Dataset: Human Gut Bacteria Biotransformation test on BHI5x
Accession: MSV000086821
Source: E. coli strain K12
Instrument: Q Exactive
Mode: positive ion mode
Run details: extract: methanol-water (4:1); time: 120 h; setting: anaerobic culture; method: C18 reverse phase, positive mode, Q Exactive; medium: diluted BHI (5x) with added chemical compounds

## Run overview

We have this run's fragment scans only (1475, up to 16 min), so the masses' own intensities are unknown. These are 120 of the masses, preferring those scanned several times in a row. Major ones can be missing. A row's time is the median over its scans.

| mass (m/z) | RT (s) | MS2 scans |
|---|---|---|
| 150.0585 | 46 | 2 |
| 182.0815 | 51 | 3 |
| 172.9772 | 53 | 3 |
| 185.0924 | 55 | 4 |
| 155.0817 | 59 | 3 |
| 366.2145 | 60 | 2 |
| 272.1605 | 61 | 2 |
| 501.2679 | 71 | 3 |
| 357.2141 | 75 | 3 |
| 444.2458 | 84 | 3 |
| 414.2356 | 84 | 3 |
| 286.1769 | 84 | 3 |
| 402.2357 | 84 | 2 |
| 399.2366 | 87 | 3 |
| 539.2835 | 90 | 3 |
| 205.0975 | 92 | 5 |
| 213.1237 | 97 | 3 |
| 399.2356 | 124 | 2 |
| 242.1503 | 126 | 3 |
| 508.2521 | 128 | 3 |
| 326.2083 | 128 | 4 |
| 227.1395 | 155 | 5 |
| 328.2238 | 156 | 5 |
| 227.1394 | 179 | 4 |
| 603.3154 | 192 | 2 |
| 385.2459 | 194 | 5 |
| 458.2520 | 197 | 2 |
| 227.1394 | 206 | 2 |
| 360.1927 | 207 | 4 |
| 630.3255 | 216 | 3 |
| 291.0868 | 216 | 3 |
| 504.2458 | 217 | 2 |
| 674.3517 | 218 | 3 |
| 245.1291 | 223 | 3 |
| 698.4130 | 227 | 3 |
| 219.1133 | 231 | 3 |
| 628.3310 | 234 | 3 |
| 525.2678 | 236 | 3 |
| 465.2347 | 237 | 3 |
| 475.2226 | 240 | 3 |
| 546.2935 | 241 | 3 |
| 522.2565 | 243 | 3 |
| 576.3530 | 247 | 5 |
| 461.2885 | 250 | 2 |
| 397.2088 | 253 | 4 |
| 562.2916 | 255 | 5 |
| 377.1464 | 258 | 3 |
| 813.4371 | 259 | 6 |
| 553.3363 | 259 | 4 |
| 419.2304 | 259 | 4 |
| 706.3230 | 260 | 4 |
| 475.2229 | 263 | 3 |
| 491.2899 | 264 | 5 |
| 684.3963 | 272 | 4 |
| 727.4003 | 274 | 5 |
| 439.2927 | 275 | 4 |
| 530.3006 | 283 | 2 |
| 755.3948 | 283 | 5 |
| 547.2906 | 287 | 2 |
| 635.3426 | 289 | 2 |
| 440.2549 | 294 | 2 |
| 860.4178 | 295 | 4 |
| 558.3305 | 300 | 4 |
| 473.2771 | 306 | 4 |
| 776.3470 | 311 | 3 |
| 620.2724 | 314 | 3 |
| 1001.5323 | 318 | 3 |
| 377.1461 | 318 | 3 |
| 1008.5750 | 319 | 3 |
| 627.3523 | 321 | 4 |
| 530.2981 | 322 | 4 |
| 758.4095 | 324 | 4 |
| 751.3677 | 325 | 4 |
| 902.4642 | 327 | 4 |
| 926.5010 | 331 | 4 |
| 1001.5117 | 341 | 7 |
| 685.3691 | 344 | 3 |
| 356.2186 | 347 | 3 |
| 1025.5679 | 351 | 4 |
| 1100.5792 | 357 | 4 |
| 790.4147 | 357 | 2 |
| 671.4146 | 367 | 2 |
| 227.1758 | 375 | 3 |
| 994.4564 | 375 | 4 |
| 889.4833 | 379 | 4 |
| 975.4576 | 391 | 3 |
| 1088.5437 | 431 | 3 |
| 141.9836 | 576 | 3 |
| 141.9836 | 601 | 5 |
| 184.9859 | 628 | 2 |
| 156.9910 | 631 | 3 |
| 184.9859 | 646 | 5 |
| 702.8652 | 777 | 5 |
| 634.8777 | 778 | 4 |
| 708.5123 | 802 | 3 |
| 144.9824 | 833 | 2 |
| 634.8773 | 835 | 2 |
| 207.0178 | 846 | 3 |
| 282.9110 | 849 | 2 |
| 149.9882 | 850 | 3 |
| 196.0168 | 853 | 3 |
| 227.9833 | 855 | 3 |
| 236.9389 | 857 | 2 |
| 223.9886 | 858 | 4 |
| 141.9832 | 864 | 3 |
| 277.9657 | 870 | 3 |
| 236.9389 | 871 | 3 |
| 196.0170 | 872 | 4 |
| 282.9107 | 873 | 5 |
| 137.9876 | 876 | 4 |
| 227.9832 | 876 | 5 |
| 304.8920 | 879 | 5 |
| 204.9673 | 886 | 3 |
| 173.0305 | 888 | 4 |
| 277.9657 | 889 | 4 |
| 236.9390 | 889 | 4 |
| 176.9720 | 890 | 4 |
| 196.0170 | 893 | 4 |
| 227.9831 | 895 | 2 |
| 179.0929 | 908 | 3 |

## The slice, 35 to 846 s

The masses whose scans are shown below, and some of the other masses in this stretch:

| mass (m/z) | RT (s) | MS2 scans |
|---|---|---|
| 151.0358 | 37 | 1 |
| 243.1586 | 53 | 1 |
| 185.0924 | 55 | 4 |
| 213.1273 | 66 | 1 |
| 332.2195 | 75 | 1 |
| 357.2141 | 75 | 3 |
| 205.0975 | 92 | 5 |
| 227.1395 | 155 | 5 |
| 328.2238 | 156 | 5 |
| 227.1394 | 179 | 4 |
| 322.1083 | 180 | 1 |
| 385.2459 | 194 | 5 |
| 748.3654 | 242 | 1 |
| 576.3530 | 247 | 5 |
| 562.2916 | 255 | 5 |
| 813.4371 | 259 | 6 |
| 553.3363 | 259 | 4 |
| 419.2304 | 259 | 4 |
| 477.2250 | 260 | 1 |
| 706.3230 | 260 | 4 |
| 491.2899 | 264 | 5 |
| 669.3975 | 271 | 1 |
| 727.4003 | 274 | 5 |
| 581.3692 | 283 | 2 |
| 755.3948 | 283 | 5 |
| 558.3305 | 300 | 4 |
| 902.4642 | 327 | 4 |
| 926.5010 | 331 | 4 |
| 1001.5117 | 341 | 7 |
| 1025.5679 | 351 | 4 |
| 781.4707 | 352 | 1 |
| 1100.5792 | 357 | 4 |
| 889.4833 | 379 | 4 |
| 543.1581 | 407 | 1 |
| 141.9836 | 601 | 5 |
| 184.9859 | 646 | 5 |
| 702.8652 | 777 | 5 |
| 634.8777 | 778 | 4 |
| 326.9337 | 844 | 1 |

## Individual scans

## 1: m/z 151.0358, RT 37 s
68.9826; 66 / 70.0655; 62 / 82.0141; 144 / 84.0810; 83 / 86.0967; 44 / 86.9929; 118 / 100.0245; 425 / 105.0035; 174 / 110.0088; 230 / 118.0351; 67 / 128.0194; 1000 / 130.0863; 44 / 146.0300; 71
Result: Reads as magnesium adduct ion (MgC5H7N2O2+). Confidence 0.79.

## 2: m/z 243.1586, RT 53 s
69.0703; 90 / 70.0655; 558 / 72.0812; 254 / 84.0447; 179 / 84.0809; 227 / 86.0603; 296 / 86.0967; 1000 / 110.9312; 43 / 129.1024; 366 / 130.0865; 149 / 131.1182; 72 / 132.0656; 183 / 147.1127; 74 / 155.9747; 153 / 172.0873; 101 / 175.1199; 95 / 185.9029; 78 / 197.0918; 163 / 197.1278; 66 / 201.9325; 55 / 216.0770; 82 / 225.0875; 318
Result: Fragments with one fitting formula: 86.0967 C5H12N+, 84.0809 C5H10N+, 72.0812 C4H10N+, 70.0655 C4H8N+, 69.0703 C5H9+. Commonly read as 86.0967 (leucine or isoleucine immonium), 84.0809 (lysine or pipecolate immonium), 70.0655 (proline immonium), though other structures fit.

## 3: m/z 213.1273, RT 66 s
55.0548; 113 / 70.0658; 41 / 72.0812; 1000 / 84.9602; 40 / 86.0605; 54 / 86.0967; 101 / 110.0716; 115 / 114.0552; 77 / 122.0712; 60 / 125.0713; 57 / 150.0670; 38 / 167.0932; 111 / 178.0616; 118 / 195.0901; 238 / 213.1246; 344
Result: Fragments with one fitting formula: 55.0548 C4H7+.

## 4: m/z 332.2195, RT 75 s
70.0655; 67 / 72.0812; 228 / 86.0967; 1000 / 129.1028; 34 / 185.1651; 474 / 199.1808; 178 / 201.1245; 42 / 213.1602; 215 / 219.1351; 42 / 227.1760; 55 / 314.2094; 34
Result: Ion C15H30N3O5+, likely [M+H]+ of C15H29N3O5; structure open. Confidence 0.98.
Possible structures for C15H29N3O5 [M+H]+ (probability): Ile-Ile-Ser, CCC(C)C(N)C(=O)NC(C(=O)NC(CO)C(=O)O)C(C)CC 0.09 | Ile-Leu-Ser, CCC(C)C(N)C(=O)NC(CC(C)C)C(=O)NC(CO)C(=O)O 0.08 | Leu-Ile-Ser, CCC(C)C(NC(=O)C(N)CC(C)C)C(=O)NC(CO)C(=O)O 0.07 | Leu-Leu-Ser, CC(C)CC(N)C(=O)NC(CC(C)C)C(=O)NC(CO)C(=O)O 0.05 | something else 0.71
Assigned peaks: m/z 70.0655 C4H8N+ | m/z 72.0812 C4H10N+ | m/z 86.0967 C5H12N+ | m/z 185.1651 C10H21N2O+ loss of C5H9NO4 | m/z 199.1808 C11H23N2O+ loss of C4H7NO4 | m/z 201.1245 C9H17N2O3+ loss of C6H13NO2 | m/z 213.1602 C11H21N2O2+ loss of C4H9NO3 | m/z 219.1351 C9H19N2O4+ loss of C6H11NO | m/z 227.1760 C12H23N2O2+ loss of C3H7NO3

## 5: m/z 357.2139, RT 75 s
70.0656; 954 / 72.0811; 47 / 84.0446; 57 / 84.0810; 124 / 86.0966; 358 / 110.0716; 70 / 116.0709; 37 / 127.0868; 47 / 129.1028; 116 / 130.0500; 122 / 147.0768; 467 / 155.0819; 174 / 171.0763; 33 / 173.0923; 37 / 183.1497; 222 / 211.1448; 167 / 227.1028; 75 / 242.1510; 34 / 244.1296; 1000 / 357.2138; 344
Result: Ion C16H29N4O5+, likely [M+H]+ of C16H28N4O5; structure open. Confidence 0.98.
Possible structures for C16H28N4O5 [M+H]+ (probability): Leu-Pro-Gln, CC(C)CC(N)C(=O)N1CCCC1C(=O)NC(CCC(N)=O)C(=O)O 0.24 | Ile-Pro-Gln, CCC(C)C(N)C(=O)N1CCCC1C(=O)NC(CCC(N)=O)C(=O)O 0.15 | something else 0.61
Assigned peaks: m/z 70.0656 C4H8N+ | m/z 72.0811 C4H10N+ | m/z 84.0446 C4H6NO+ | m/z 84.0810 C5H10N+ | m/z 86.0966 C5H12N+ | m/z 110.0716 C5H8N3+ | m/z 127.0868 C6H11N2O+ | m/z 129.1028 C6H13N2O+ | m/z 130.0500 C5H8NO3+ | m/z 147.0768 C5H11N2O3+ | m/z 155.0819 C7H11N2O2+ | m/z 183.1497 C10H19N2O+ loss of C6H10N2O4 | m/z 211.1448 C11H19N2O2+ loss of C5H10N2O3 | m/z 227.1028 C10H15N2O4+ loss of C6H14N2O | m/z 244.1296 C10H18N3O4+ loss of C6H11NO | m/z 357.2138 C16H29N4O5+ precursor

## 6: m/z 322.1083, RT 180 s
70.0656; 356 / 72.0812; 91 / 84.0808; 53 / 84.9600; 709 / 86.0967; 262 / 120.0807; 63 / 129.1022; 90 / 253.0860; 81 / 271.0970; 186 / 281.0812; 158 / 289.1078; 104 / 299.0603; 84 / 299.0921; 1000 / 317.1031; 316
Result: Reads as calcium adduct ion (CaC13H20N3O4+). Confidence 0.53.

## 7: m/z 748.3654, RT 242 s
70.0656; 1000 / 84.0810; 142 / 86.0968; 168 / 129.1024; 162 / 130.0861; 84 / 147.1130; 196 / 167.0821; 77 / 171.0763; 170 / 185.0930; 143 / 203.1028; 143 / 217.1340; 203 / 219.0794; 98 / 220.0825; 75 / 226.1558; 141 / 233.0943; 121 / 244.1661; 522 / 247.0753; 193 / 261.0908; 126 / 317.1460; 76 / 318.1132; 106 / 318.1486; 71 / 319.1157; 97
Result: Fragments with one fitting formula: 171.0763 C7H11N2O3+, 167.0821 C8H11N2O2+, 147.1130 C6H15N2O2+, 130.0861 C6H12NO2+, 129.1024 C6H13N2O+, 86.0968 C5H12N+, 84.0810 C5H10N+, 70.0656 C4H8N+. Commonly read as 86.0968 (leucine or isoleucine immonium), 70.0656 (proline immonium), though other structures fit.

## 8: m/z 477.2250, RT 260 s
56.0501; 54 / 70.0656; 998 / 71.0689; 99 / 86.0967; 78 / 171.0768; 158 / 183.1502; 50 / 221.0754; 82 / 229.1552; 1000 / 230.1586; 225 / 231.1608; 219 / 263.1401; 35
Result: Fragments with one fitting formula: 171.0768 C7H11N2O3+, 86.0967 C5H12N+, 70.0656 C4H8N+, 56.0501 C3H6N+. Commonly read as 70.0656 (proline immonium), though other structures fit.

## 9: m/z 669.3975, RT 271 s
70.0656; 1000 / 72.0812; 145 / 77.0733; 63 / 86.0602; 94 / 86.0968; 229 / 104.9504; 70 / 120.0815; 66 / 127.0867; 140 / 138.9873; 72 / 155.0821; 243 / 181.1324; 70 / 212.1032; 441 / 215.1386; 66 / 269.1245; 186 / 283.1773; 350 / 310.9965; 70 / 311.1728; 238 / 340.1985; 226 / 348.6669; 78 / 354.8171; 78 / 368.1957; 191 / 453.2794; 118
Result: Fragments with one fitting formula: 155.0821 C7H11N2O2+, 127.0867 C6H11N2O+, 120.0815 C8H10N+, 86.0968 C5H12N+, 86.0602 C4H8NO+, 72.0812 C4H10N+, 70.0656 C4H8N+. Commonly read as 86.0968 (leucine or isoleucine immonium), 70.0656 (proline immonium), though other structures fit.

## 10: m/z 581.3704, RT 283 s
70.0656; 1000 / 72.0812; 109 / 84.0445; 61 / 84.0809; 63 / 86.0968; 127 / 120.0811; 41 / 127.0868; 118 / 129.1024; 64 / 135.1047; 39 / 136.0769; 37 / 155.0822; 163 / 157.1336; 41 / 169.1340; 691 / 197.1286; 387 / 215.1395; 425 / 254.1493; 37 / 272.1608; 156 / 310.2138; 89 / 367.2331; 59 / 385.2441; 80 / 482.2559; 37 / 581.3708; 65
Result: Fragments with one fitting formula: 169.1340 C9H17N2O+, 155.0822 C7H11N2O2+, 129.1024 C6H13N2O+, 127.0868 C6H11N2O+, 86.0968 C5H12N+, 84.0809 C5H10N+, 84.0445 C4H6NO+, 72.0812 C4H10N+, 70.0656 C4H8N+. Commonly read as 70.0656 (proline immonium), though other structures fit. Candidate ion formulas, none certain: C33H49N4O5+, score 0.11.

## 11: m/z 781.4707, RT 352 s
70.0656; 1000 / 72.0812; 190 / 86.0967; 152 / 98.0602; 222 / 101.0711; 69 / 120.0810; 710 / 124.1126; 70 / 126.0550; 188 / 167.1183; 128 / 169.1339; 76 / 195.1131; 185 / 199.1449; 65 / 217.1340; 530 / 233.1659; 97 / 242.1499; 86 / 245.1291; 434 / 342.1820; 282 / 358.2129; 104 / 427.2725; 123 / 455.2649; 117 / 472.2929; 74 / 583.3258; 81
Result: Fragments with one fitting formula: 169.1339 C9H17N2O+, 167.1183 C9H15N2O+, 126.0550 C6H8NO2+, 124.1126 C8H14N+, 120.0810 C8H10N+, 101.0711 C4H9N2O+, 98.0602 C5H8NO+, 86.0967 C5H12N+, 72.0812 C4H10N+, 70.0656 C4H8N+. Commonly read as 120.0810 (phenylalanine immonium), 86.0967 (leucine or isoleucine immonium), 70.0656 (proline immonium), though other structures fit.

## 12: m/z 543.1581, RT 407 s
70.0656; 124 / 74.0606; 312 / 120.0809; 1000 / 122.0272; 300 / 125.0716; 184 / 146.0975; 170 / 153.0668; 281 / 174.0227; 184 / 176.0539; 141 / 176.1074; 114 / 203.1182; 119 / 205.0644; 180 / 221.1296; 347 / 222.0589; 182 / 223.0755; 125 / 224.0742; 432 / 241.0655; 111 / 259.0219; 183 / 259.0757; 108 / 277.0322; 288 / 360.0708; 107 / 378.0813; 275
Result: Ion C22H31N4O8S2+, likely [M+H]+ of C22H30N4O8S2; structure open. Confidence 0.75.
Assigned peaks: m/z 70.0656 C4H8N+ | m/z 74.0606 C3H8NO+ | m/z 120.0809 C8H10N+ | m/z 122.0272 C3H8NO2S+ | m/z 125.0716 C6H9N2O+ | m/z 146.0975 C10H12N+ | m/z 153.0668 C7H9N2O2+ | m/z 174.0227 C6H8NO3S+ | m/z 176.0539 C10H10NS+ | m/z 176.1074 C11H14NO+ | m/z 203.1182 C12H15N2O+ | m/z 221.1296 C12H17N2O2+ | m/z 222.0589 C11H12NO2S+ | m/z 224.0742 C11H14NO2S+

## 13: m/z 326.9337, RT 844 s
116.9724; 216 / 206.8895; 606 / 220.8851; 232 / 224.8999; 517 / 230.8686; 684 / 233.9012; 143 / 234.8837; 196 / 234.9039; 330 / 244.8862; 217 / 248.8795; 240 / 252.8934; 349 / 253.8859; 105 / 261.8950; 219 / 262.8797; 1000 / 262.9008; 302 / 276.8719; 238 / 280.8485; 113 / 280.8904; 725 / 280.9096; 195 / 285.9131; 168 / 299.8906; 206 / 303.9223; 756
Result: Likely inorganic or metal-containing ion. Confidence 0.80.

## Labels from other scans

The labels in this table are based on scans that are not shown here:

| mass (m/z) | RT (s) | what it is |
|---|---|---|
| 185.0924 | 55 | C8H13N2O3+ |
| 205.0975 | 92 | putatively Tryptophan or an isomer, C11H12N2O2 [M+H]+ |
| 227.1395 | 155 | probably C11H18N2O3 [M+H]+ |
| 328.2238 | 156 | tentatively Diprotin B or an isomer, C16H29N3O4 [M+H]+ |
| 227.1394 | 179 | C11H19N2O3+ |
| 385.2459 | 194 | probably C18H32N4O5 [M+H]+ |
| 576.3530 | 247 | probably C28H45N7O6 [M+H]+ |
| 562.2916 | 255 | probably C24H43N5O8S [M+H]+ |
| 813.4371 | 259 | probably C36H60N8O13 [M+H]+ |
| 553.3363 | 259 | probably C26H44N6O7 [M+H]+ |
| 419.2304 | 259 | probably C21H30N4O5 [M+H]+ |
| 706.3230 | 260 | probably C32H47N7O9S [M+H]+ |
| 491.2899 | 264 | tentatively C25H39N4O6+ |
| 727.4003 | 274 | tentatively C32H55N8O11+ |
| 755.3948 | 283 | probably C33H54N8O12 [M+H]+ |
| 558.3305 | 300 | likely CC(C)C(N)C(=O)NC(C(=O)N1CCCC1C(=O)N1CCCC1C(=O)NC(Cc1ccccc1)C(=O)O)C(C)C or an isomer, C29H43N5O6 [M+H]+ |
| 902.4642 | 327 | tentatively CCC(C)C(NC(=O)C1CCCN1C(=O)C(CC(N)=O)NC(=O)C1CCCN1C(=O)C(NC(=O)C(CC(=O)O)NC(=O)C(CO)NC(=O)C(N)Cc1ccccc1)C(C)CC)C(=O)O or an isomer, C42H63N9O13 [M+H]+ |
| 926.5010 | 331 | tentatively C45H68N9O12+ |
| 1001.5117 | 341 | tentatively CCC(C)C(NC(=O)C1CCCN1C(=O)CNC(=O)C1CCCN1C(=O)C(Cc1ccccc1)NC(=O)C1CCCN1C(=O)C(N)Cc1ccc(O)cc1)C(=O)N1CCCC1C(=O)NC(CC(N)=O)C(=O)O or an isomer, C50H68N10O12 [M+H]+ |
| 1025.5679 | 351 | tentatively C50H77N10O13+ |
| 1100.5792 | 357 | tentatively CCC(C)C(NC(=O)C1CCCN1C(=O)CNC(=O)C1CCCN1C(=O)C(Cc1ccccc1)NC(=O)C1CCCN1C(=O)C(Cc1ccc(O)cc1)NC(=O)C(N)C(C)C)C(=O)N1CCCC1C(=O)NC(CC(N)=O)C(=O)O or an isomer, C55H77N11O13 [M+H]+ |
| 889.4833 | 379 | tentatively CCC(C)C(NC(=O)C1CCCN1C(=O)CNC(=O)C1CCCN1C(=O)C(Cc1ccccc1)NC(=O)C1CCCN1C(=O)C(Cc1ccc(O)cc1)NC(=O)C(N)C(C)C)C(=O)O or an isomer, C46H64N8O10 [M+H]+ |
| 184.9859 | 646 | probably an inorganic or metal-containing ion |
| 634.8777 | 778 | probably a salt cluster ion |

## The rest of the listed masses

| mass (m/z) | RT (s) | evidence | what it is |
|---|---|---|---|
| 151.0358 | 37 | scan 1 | probably a magnesium adduct ion |
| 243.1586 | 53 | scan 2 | unlabelled |
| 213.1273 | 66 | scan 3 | unlabelled |
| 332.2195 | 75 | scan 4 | probably C15H29N3O5 [M+H]+ |
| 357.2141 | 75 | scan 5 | probably C16H28N4O5 [M+H]+ |
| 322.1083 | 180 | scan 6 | probably a calcium adduct ion |
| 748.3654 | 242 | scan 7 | unlabelled |
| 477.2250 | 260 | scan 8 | unlabelled |
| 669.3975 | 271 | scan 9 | unlabelled |
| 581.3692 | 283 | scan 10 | unlabelled |
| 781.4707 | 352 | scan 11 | unlabelled |
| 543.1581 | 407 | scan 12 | probably C22H30N4O8S2 [M+H]+ |
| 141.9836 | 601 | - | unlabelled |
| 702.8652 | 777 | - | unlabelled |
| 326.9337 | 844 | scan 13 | probably an inorganic or metal-containing ion |